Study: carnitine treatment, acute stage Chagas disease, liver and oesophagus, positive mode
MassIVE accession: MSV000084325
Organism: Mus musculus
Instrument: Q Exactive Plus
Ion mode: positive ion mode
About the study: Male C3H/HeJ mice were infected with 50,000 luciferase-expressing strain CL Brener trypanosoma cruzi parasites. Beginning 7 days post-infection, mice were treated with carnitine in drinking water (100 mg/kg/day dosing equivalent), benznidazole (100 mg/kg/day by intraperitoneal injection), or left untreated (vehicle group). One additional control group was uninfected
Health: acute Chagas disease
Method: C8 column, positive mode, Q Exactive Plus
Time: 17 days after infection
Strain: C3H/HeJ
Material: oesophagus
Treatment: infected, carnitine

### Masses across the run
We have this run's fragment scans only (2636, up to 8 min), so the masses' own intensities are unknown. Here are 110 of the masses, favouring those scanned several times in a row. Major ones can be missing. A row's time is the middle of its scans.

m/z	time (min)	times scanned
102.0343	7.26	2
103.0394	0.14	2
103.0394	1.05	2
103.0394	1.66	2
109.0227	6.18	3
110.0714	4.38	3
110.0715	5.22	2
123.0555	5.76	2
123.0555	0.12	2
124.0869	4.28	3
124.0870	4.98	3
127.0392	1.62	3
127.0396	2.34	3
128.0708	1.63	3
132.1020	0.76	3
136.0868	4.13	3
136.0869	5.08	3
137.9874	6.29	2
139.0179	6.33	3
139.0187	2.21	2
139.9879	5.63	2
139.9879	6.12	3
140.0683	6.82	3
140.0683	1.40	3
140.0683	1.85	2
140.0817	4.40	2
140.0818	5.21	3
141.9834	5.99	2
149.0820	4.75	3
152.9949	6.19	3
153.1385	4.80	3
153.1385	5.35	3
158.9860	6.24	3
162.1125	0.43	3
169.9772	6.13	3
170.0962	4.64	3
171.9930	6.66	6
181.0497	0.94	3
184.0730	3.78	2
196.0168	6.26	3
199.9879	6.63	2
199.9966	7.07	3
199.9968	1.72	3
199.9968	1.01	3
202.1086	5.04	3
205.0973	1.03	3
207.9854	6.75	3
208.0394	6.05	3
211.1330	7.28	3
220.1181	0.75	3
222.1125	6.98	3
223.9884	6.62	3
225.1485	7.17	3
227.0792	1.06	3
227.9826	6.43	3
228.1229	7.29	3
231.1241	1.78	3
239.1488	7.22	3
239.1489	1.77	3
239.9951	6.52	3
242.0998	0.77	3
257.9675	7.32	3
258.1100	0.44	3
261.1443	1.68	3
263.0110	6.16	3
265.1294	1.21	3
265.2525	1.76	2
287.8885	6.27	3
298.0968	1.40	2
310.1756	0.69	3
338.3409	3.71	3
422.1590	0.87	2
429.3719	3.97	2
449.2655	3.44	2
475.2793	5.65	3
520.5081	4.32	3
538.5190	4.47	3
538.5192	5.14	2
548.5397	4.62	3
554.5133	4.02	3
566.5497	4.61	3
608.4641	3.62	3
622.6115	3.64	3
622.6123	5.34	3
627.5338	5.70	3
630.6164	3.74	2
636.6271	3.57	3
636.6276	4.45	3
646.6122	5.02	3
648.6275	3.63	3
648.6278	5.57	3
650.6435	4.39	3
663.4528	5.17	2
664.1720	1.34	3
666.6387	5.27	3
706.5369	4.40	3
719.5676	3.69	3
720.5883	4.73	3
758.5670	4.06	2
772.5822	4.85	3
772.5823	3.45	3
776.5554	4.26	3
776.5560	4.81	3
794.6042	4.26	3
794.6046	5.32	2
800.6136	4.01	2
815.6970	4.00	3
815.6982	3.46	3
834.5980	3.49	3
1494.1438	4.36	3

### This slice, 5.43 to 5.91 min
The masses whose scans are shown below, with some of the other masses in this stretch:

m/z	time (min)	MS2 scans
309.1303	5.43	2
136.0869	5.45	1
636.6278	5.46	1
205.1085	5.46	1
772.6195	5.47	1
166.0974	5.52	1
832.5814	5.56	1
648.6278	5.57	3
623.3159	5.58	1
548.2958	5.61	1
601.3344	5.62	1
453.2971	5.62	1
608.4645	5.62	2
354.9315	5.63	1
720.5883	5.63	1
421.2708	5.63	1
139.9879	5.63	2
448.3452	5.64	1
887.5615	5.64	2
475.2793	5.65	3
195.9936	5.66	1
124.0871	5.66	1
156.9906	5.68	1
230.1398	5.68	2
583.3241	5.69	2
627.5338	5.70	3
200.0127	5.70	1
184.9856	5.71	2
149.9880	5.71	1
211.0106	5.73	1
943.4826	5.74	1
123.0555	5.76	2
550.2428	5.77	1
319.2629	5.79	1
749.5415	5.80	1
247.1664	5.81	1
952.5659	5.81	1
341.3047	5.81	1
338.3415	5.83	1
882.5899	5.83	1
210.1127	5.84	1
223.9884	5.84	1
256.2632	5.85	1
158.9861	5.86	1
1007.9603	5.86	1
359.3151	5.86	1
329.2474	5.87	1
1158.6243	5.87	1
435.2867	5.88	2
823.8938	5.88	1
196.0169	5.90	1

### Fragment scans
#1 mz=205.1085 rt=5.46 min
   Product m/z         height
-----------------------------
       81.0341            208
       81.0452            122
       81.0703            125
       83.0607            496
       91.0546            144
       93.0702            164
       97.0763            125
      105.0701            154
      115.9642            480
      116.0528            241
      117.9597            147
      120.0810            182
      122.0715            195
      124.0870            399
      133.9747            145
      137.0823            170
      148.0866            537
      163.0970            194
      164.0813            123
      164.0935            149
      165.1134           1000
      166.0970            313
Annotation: Low-mass fragments fit 148.0866 C8H10N3+, 124.0870 C6H10N3+, 120.0810 C8H10N+, 97.0763 C5H9N2+, 83.0607 C4H7N2+, 81.0703 C6H9+, 81.0452 C4H5N2+. Candidate ion formulas, none certain: C10H13N4O+ 0.34. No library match.

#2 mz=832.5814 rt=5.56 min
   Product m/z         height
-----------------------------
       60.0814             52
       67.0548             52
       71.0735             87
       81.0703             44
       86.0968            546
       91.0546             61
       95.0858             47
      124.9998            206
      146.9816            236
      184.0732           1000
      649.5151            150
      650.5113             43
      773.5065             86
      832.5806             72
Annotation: Tentative composition C46H84NNaO8P+. (p = 0.57). Likely class: Glycerophospholipids.
Peak assignments:
- 60.0814: C3H10N+
- 67.0548: C5H7+
- 81.0703: C6H9+
- 86.0968: C5H12N+
- 91.0546: C7H7+
- 95.0858: C7H11+
- 146.9816: C2H5NaO4P+
- 773.5065: C43H75NaO8P+ (loss of C3H9N)
- 832.5806: C46H84NNaO8P+ (precursor)

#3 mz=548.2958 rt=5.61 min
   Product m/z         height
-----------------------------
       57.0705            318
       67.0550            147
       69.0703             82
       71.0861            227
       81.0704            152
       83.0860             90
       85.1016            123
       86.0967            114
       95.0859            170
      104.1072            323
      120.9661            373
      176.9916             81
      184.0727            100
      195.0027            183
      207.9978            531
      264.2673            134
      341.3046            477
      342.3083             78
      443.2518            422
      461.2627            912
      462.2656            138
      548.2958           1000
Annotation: Ion formula C24H48NNaO9P+; adduct and structure open. (p = 0.93). Likely class: Glycerophospholipids.
Peak assignments:
- 57.0705: C4H9+
- 67.0550: C5H7+
- 69.0703: C5H9+
- 71.0861: C5H11+
- 81.0704: C6H9+
- 83.0860: C6H11+
- 85.1016: C6H13+
- 86.0967: C5H12N+
- 95.0859: C7H11+
- 104.1072: C5H14NO+
- 176.9916: C3H7NaO5P+
- 195.0027: C3H9NaO6P+
- 207.9978: C3H8NNaO6P+
- 264.2673: C16H35NNa+
- 341.3046: C21H41O3+
- 548.2958: C24H48NNaO9P+ (precursor)

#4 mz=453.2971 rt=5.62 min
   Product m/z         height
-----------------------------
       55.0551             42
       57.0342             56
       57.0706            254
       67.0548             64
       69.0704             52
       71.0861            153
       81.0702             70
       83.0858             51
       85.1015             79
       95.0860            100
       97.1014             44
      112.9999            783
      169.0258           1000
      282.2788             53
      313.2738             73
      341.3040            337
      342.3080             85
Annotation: [M+H]+ of C22H45O7P; a weak lead is CCCCCCCCCCCCCCCCCC(=O)OCC(O)COP(=O)(O)OC or something close to it. (p = 0.65). Likely class: Glycerophospholipids.
Peak assignments:
- 55.0551: C4H7+
- 57.0342: C3H5O+
- 57.0706: C4H9+
- 67.0548: C5H7+
- 69.0704: C5H9+
- 71.0861: C5H11+
- 81.0702: C6H9+
- 83.0858: C6H11+
- 85.1015: C6H13+
- 95.0860: C7H11+
- 97.1014: C7H13+
- 112.9999: CH6O4P+
- 169.0258: C4H10O5P+
- 313.2738: C19H37O3+ (loss of C3H9O4P)
- 341.3040: C21H41O3+ (loss of CH5O4P)

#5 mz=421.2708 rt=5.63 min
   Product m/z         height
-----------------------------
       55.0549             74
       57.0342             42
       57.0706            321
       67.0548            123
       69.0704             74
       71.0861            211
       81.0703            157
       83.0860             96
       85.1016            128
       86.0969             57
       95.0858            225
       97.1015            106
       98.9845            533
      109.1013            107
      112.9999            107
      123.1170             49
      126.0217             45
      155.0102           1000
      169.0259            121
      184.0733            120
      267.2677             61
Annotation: Tentative composition C21H42O6P+. (p = 0.74).
Peak assignments:
- 55.0549: C4H7+
- 57.0342: C3H5O+
- 57.0706: C4H9+
- 67.0548: C5H7+
- 69.0704: C5H9+
- 71.0861: C5H11+
- 81.0703: C6H9+
- 83.0860: C6H11+
- 85.1016: C6H13+
- 95.0858: C7H11+
- 97.1015: C7H13+
- 98.9845: H4O4P+
- 109.1013: C8H13+
- 112.9999: CH6O4P+
- 123.1170: C9H15+
- 155.0102: C3H8O5P+
- 169.0259: C4H10O5P+
- 267.2677: C18H35O+ (loss of C3H7O5P)
Candidates for C21H41O6P [M+H]+, with the chance of each:
- 0.28 CPA(18:0/0:0), CCCCCCCCCCCCCCCCCC(=O)OCC1COP(=O)(O)O1
- 0.72 something else

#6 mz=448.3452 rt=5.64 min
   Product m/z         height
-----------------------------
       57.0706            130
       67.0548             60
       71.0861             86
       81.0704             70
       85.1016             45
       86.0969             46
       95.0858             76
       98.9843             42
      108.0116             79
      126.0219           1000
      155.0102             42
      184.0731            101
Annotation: [M+H]+ of C24H49NO4S; a weak lead is N-docosanoyltaurine, CCCCCCCCCCCCCCCCCCCCCC(=O)NCCS(=O)(=O)O or something close to it. (p = 0.68). Likely class: Fatty Acyls.
Peak assignments:
- 57.0706: C4H9+
- 67.0548: C5H7+
- 71.0861: C5H11+
- 81.0704: C6H9+
- 85.1016: C6H13+
- 86.0969: C5H12N+
- 95.0858: C7H11+
- 108.0116: C2H6NO2S+
- 126.0219: C2H8NO3S+

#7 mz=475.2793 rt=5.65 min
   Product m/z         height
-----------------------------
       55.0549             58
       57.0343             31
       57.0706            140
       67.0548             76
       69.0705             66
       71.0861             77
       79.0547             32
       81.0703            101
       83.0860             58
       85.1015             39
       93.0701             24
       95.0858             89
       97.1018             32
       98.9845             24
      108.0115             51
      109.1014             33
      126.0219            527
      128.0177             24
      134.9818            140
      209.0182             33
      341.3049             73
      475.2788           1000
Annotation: Comes out with scan 4, and together they fit one molecule, C22H45O7P, as [M+H]+ there and [M+Na]+ here. The ion is then C22H45NaO7P+.
Peak assignments:
- 55.0549: C4H7+
- 57.0343: C3H5O+
- 57.0706: C4H9+
- 67.0548: C5H7+
- 69.0705: C5H9+
- 71.0861: C5H11+
- 79.0547: C6H7+
- 81.0703: C6H9+
- 83.0860: C6H11+
- 85.1015: C6H13+
- 93.0701: C7H9+
- 95.0858: C7H11+
- 97.1018: C7H13+
- 109.1014: C8H13+
- 134.9818: CH5NaO4P+
- 209.0182: C4H11NaO6P+
- 341.3049: C21H41O3+ (loss of CH4NaO4P)
- 475.2788: C22H45NaO7P+ (precursor)

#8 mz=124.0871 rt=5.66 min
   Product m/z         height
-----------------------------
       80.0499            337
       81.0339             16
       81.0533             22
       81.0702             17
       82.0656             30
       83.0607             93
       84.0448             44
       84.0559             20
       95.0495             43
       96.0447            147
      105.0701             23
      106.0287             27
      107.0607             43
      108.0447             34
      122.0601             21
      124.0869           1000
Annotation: C6H10N3+; most likely C6H9N3 as [M+H]+. No structure assigned. (p = 0.87).
Peak assignments:
- 80.0499: C5H6N+ (loss of CH4N2)
- 82.0656: C5H8N+ (loss of CH2N2)
- 83.0607: C4H7N2+ (loss of C2H3N)
- 84.0559: C3H6N3+ (loss of C3H4)
- 107.0607: C6H7N2+ (loss of NH3)
- 124.0869: C6H10N3+ (precursor)
Candidates for C6H9N3 [M+H]+, with the chance of each:
- 0.18 2-amino-4,6-dimethylpyrimidine, Cc1cc(C)nc(N)n1
- 0.06 2,5-dimethylpyrimidin-4-amine, Cc1ncc(C)c(N)n1
- 0.04 benzene-1,3,5-triamine, Nc1cc(N)cc(N)c1
- 0.72 something else

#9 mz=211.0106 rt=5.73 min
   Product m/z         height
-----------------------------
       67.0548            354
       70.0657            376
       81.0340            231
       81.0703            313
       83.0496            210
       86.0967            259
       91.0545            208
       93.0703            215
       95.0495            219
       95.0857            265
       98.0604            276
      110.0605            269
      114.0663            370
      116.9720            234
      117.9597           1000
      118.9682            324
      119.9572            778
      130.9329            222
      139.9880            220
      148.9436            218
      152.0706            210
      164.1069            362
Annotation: Formula: undetermined. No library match.

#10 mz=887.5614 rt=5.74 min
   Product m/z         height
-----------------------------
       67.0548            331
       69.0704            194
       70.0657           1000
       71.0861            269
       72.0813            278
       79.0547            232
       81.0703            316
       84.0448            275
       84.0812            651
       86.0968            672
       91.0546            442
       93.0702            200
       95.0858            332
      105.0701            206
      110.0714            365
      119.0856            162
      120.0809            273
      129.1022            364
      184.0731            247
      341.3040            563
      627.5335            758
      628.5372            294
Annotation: Low-mass fragments fit 120.0809 C8H10N+, 119.0856 C9H11+, 105.0701 C8H9+, 95.0858 C7H11+, 93.0702 C7H9+, 91.0546 C7H7+, 86.0968 C5H12N+, 84.0812 C5H10N+, 84.0448 C4H6NO+, 81.0703 C6H9+, 79.0547 C6H7+, 72.0813 C4H10N+, 71.0861 C5H11+, 70.0657 C4H8N+, 69.0704 C5H9+, 67.0548 C5H7+. Formula: undetermined. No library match.

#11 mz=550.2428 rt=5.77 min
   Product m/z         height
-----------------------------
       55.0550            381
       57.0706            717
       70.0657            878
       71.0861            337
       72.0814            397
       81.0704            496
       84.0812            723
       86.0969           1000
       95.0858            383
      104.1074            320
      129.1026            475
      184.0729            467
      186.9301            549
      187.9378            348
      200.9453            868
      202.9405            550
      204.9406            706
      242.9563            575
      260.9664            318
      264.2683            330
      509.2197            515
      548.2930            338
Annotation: Low-mass fragments fit 104.1074 C5H14NO+, 95.0858 C7H11+, 86.0969 C5H12N+, 84.0812 C5H10N+, 81.0704 C6H9+, 72.0814 C4H10N+, 71.0861 C5H11+, 70.0657 C4H8N+, 57.0706 C4H9+, 55.0550 C4H7+. Formula: undetermined. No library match.

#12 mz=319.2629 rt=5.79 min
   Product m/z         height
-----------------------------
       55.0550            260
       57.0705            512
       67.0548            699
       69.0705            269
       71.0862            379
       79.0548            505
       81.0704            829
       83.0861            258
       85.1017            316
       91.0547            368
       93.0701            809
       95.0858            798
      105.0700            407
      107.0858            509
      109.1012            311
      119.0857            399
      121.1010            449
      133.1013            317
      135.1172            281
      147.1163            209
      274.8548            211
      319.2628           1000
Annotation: Low-mass fragments fit 147.1163 C11H15+, 135.1172 C10H15+, 133.1013 C10H13+, 121.1010 C9H13+, 119.0857 C9H11+, 109.1012 C8H13+, 107.0858 C8H11+, 105.0700 C8H9+, 95.0858 C7H11+, 93.0701 C7H9+, 91.0547 C7H7+, 85.1017 C6H13+, 83.0861 C6H11+, 81.0704 C6H9+, 79.0548 C6H7+, 71.0862 C5H11+, 69.0705 C5H9+, 67.0548 C5H7+, 57.0705 C4H9+, 55.0550 C4H7+. Formula: undetermined. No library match.

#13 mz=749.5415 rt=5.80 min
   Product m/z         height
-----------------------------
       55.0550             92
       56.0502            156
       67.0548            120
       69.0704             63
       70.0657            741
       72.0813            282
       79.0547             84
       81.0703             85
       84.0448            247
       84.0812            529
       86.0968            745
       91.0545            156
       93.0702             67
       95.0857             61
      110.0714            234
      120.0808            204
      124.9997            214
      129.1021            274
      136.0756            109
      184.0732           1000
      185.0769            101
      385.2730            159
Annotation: Low-mass fragments fit 120.0808 C8H10N+, 95.0857 C7H11+, 93.0702 C7H9+, 91.0545 C7H7+, 86.0968 C5H12N+, 84.0812 C5H10N+, 84.0448 C4H6NO+, 81.0703 C6H9+, 79.0547 C6H7+, 72.0813 C4H10N+, 70.0657 C4H8N+, 69.0704 C5H9+, 67.0548 C5H7+, 56.0502 C3H6N+, 55.0550 C4H7+. Formula: undetermined. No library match.

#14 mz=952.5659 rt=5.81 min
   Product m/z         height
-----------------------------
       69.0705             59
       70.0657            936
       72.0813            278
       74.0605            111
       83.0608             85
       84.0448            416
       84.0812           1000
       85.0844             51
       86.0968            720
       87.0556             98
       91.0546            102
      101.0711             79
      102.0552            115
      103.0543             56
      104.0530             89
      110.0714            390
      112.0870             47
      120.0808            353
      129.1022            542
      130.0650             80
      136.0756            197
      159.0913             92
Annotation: Low-mass fragments fit 159.0913 C10H11N2+, 130.0650 C9H8N+, 120.0808 C8H10N+, 103.0543 C8H7+, 102.0552 C4H8NO2+, 101.0711 C4H9N2O+, 91.0546 C7H7+, 87.0556 C3H7N2O+, 86.0968 C5H12N+, 84.0812 C5H10N+, 84.0448 C4H6NO+, 83.0608 C4H7N2+, 74.0605 C3H8NO+, 72.0813 C4H10N+, 70.0657 C4H8N+, 69.0705 C5H9+. Formula: undetermined. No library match.

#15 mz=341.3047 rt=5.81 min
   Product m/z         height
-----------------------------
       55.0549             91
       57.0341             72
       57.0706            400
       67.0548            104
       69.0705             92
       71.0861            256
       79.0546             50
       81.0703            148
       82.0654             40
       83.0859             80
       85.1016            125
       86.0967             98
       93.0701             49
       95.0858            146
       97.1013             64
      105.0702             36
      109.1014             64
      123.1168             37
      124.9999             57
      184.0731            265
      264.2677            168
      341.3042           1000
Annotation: Low-mass fragments fit 123.1168 C9H15+, 109.1014 C8H13+, 105.0702 C8H9+, 97.1013 C7H13+, 95.0858 C7H11+, 93.0701 C7H9+, 86.0967 C5H12N+, 85.1016 C6H13+, 83.0859 C6H11+, 82.0654 C5H8N+, 81.0703 C6H9+, 79.0546 C6H7+, 71.0861 C5H11+, 69.0705 C5H9+, 67.0548 C5H7+, 57.0706 C4H9+, 57.0341 C3H5O+, 55.0549 C4H7+. Formula: undetermined. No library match.

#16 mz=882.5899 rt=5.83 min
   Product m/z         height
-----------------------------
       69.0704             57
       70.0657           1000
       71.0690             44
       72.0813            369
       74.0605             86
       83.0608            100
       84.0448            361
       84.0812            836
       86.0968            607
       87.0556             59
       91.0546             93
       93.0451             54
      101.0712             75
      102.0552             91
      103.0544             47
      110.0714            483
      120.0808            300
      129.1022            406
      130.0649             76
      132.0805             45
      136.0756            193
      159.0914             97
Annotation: Low-mass fragments fit 159.0914 C10H11N2+, 130.0649 C9H8N+, 120.0808 C8H10N+, 102.0552 C4H8NO2+, 101.0712 C4H9N2O+, 93.0451 C5H5N2+, 91.0546 C7H7+, 87.0556 C3H7N2O+, 86.0968 C5H12N+, 84.0812 C5H10N+, 84.0448 C4H6NO+, 83.0608 C4H7N2+, 74.0605 C3H8NO+, 72.0813 C4H10N+, 70.0657 C4H8N+, 69.0704 C5H9+. Formula: undetermined. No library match.

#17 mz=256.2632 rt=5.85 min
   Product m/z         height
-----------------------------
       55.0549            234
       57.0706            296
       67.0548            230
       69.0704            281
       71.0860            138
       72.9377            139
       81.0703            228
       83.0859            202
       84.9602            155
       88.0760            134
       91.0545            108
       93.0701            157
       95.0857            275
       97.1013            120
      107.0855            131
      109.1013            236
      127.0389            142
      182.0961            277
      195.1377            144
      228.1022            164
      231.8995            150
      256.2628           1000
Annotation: Tentative composition C16H34NO+. (p = 0.77).
Peak assignments:
- 55.0549: C4H7+
- 57.0706: C4H9+ (loss of C12H25NO)
- 67.0548: C5H7+
- 69.0704: C5H9+ (loss of C11H25NO)
- 71.0860: C5H11+ (loss of C11H23NO)
- 81.0703: C6H9+
- 83.0859: C6H11+ (loss of C10H23NO)
- 88.0760: C4H10NO+ (loss of C12H24)
- 93.0701: C7H9+
- 95.0857: C7H11+
- 97.1013: C7H13+ (loss of C9H21NO)
- 107.0855: C8H11+
- 109.1013: C8H13+
- 256.2628: C16H34NO+ (precursor)

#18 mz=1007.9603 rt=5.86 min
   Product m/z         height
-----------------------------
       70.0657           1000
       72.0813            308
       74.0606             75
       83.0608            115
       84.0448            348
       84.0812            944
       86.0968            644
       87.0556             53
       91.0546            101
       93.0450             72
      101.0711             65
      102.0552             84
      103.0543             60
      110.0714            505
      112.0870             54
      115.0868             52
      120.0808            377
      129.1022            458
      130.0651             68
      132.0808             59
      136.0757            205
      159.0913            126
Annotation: Low-mass fragments fit 159.0913 C10H11N2+, 132.0808 C9H10N+, 130.0651 C9H8N+, 120.0808 C8H10N+, 115.0868 C5H11N2O+, 112.0870 C5H10N3+, 103.0543 C8H7+, 102.0552 C4H8NO2+, 101.0711 C4H9N2O+, 93.0450 C5H5N2+, 91.0546 C7H7+, 87.0556 C3H7N2O+, 86.0968 C5H12N+, 84.0812 C5H10N+, 84.0448 C4H6NO+, 83.0608 C4H7N2+, 74.0606 C3H8NO+, 72.0813 C4H10N+, 70.0657 C4H8N+. Formula: undetermined. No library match.

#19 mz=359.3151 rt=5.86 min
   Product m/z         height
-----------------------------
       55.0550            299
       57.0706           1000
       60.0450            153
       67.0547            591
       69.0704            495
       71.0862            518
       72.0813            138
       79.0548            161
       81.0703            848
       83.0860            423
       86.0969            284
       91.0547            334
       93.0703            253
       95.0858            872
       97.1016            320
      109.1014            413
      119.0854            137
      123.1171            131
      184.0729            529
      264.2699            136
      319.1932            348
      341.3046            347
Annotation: Precursor loses H2O to 341.3046. Low-mass fragments fit 123.1171 C9H15+, 119.0854 C9H11+, 109.1014 C8H13+, 97.1016 C7H13+, 95.0858 C7H11+, 93.0703 C7H9+, 91.0547 C7H7+, 86.0969 C5H12N+, 83.0860 C6H11+, 81.0703 C6H9+, 79.0548 C6H7+, 72.0813 C4H10N+, 71.0862 C5H11+, 69.0704 C5H9+, 67.0547 C5H7+, 60.0450 C2H6NO+, 57.0706 C4H9+, 55.0550 C4H7+. Formula: undetermined. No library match.

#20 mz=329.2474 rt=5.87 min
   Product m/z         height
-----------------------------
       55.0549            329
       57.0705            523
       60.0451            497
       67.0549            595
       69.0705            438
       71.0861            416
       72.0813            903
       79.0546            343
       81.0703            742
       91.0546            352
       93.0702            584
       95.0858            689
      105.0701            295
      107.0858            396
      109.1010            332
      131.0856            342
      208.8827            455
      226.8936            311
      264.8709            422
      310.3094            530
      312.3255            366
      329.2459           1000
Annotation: Low-mass fragments fit 131.0856 C10H11+, 109.1010 C8H13+, 107.0858 C8H11+, 105.0701 C8H9+, 95.0858 C7H11+, 93.0702 C7H9+, 91.0546 C7H7+, 81.0703 C6H9+, 79.0546 C6H7+, 72.0813 C4H10N+, 71.0861 C5H11+, 69.0705 C5H9+, 67.0549 C5H7+, 60.0451 C2H6NO+, 57.0705 C4H9+, 55.0549 C4H7+. Formula: undetermined. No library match.

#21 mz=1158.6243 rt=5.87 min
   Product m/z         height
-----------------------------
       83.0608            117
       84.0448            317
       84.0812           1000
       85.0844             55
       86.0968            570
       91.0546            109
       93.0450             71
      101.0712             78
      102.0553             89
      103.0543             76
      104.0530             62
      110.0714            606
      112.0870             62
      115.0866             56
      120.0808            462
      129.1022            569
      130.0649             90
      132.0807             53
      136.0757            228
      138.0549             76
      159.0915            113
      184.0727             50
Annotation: Low-mass fragments fit 159.0915 C10H11N2+, 132.0807 C9H10N+, 130.0649 C9H8N+, 120.0808 C8H10N+, 115.0866 C5H11N2O+, 103.0543 C8H7+, 102.0553 C4H8NO2+, 101.0712 C4H9N2O+, 93.0450 C5H5N2+, 91.0546 C7H7+, 86.0968 C5H12N+, 84.0812 C5H10N+, 84.0448 C4H6NO+, 83.0608 C4H7N2+. Formula: undetermined. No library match.

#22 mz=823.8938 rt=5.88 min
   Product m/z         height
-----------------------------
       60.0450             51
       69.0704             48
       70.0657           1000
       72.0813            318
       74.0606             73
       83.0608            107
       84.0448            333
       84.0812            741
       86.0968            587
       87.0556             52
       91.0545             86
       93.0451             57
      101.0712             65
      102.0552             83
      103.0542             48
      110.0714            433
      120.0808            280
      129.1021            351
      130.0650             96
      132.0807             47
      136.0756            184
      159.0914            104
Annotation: Low-mass fragments fit 159.0914 C10H11N2+, 130.0650 C9H8N+, 120.0808 C8H10N+, 102.0552 C4H8NO2+, 101.0712 C4H9N2O+, 93.0451 C5H5N2+, 91.0545 C7H7+, 87.0556 C3H7N2O+, 86.0968 C5H12N+, 84.0812 C5H10N+, 84.0448 C4H6NO+, 83.0608 C4H7N2+, 74.0606 C3H8NO+, 72.0813 C4H10N+, 70.0657 C4H8N+, 60.0450 C2H6NO+. Formula: undetermined. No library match.

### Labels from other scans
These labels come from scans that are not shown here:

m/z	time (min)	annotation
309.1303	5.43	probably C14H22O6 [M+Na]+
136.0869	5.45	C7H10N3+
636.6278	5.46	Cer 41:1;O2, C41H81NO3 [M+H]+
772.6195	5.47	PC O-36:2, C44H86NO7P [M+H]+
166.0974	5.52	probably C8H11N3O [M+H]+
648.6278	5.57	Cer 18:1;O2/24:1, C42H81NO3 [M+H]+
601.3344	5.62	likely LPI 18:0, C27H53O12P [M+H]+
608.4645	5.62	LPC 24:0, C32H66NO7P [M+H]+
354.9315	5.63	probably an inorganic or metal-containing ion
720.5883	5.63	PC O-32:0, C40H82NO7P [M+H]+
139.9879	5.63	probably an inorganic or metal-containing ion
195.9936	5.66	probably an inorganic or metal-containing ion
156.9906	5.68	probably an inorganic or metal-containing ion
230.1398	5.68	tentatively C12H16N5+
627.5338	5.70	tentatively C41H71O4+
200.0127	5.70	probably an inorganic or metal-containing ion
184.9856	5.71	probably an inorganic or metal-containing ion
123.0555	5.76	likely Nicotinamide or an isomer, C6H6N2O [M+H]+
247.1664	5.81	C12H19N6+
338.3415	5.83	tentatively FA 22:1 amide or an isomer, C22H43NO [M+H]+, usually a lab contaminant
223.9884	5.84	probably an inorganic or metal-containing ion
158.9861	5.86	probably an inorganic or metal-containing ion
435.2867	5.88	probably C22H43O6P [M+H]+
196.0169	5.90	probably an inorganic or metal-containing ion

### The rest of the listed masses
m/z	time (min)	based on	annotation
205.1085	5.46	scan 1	unlabelled
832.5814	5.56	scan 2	tentatively C46H84NNaO8P+
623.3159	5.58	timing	probably [M+Na]+ of the molecule that gives 601.3344 (likely LPI 18:0)
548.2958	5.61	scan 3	C24H48NNaO9P+
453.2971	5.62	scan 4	tentatively CCCCCCCCCCCCCCCCCC(=O)OCC(O)COP(=O)(O)OC or an isomer, C22H45O7P [M+H]+
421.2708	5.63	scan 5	tentatively C21H42O6P+
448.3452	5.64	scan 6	tentatively N-docosanoyltaurine or an isomer, C24H49NO4S [M+H]+
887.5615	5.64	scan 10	unlabelled
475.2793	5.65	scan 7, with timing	probably [M+Na]+ of the molecule that gives 453.2971 (tentatively CCCCCCCCCCCCCCCCCC(=O)OCC(O)COP(=O)(O)OC or an isomer)
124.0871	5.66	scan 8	probably C6H9N3 [M+H]+
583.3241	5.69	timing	probably [M+H-H2O]+ of the molecule that gives 601.3344 (likely LPI 18:0)
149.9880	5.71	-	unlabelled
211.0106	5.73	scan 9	unlabelled
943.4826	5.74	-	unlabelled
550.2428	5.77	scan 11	unlabelled
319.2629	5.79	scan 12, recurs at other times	unlabelled (perhaps background, or a peak's tail)
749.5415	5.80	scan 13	unlabelled
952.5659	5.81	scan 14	unlabelled
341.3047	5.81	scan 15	unlabelled
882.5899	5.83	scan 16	unlabelled
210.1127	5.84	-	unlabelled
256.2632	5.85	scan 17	tentatively C16H34NO+
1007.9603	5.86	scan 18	unlabelled
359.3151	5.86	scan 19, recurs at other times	unlabelled (perhaps background, or a peak's tail)
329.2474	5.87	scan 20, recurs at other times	unlabelled (perhaps background, or a peak's tail)
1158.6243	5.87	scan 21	unlabelled
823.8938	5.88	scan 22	unlabelled

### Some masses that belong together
- At 5.62 min, 3 masses probably come from one molecule, likely LPI 18:0 (C27H53O12P): 601.3344 [M+H]+, 623.3159 [M+Na]+ and 583.3241 [M+H-H2O]+.
- At 5.62 min, 2 masses probably come from one molecule, tentatively CCCCCCCCCCCCCCCCCC(=O)OCC(O)COP(=O)(O)OC or an isomer (C22H45O7P): 453.2971 [M+H]+ and 475.2793 [M+Na]+.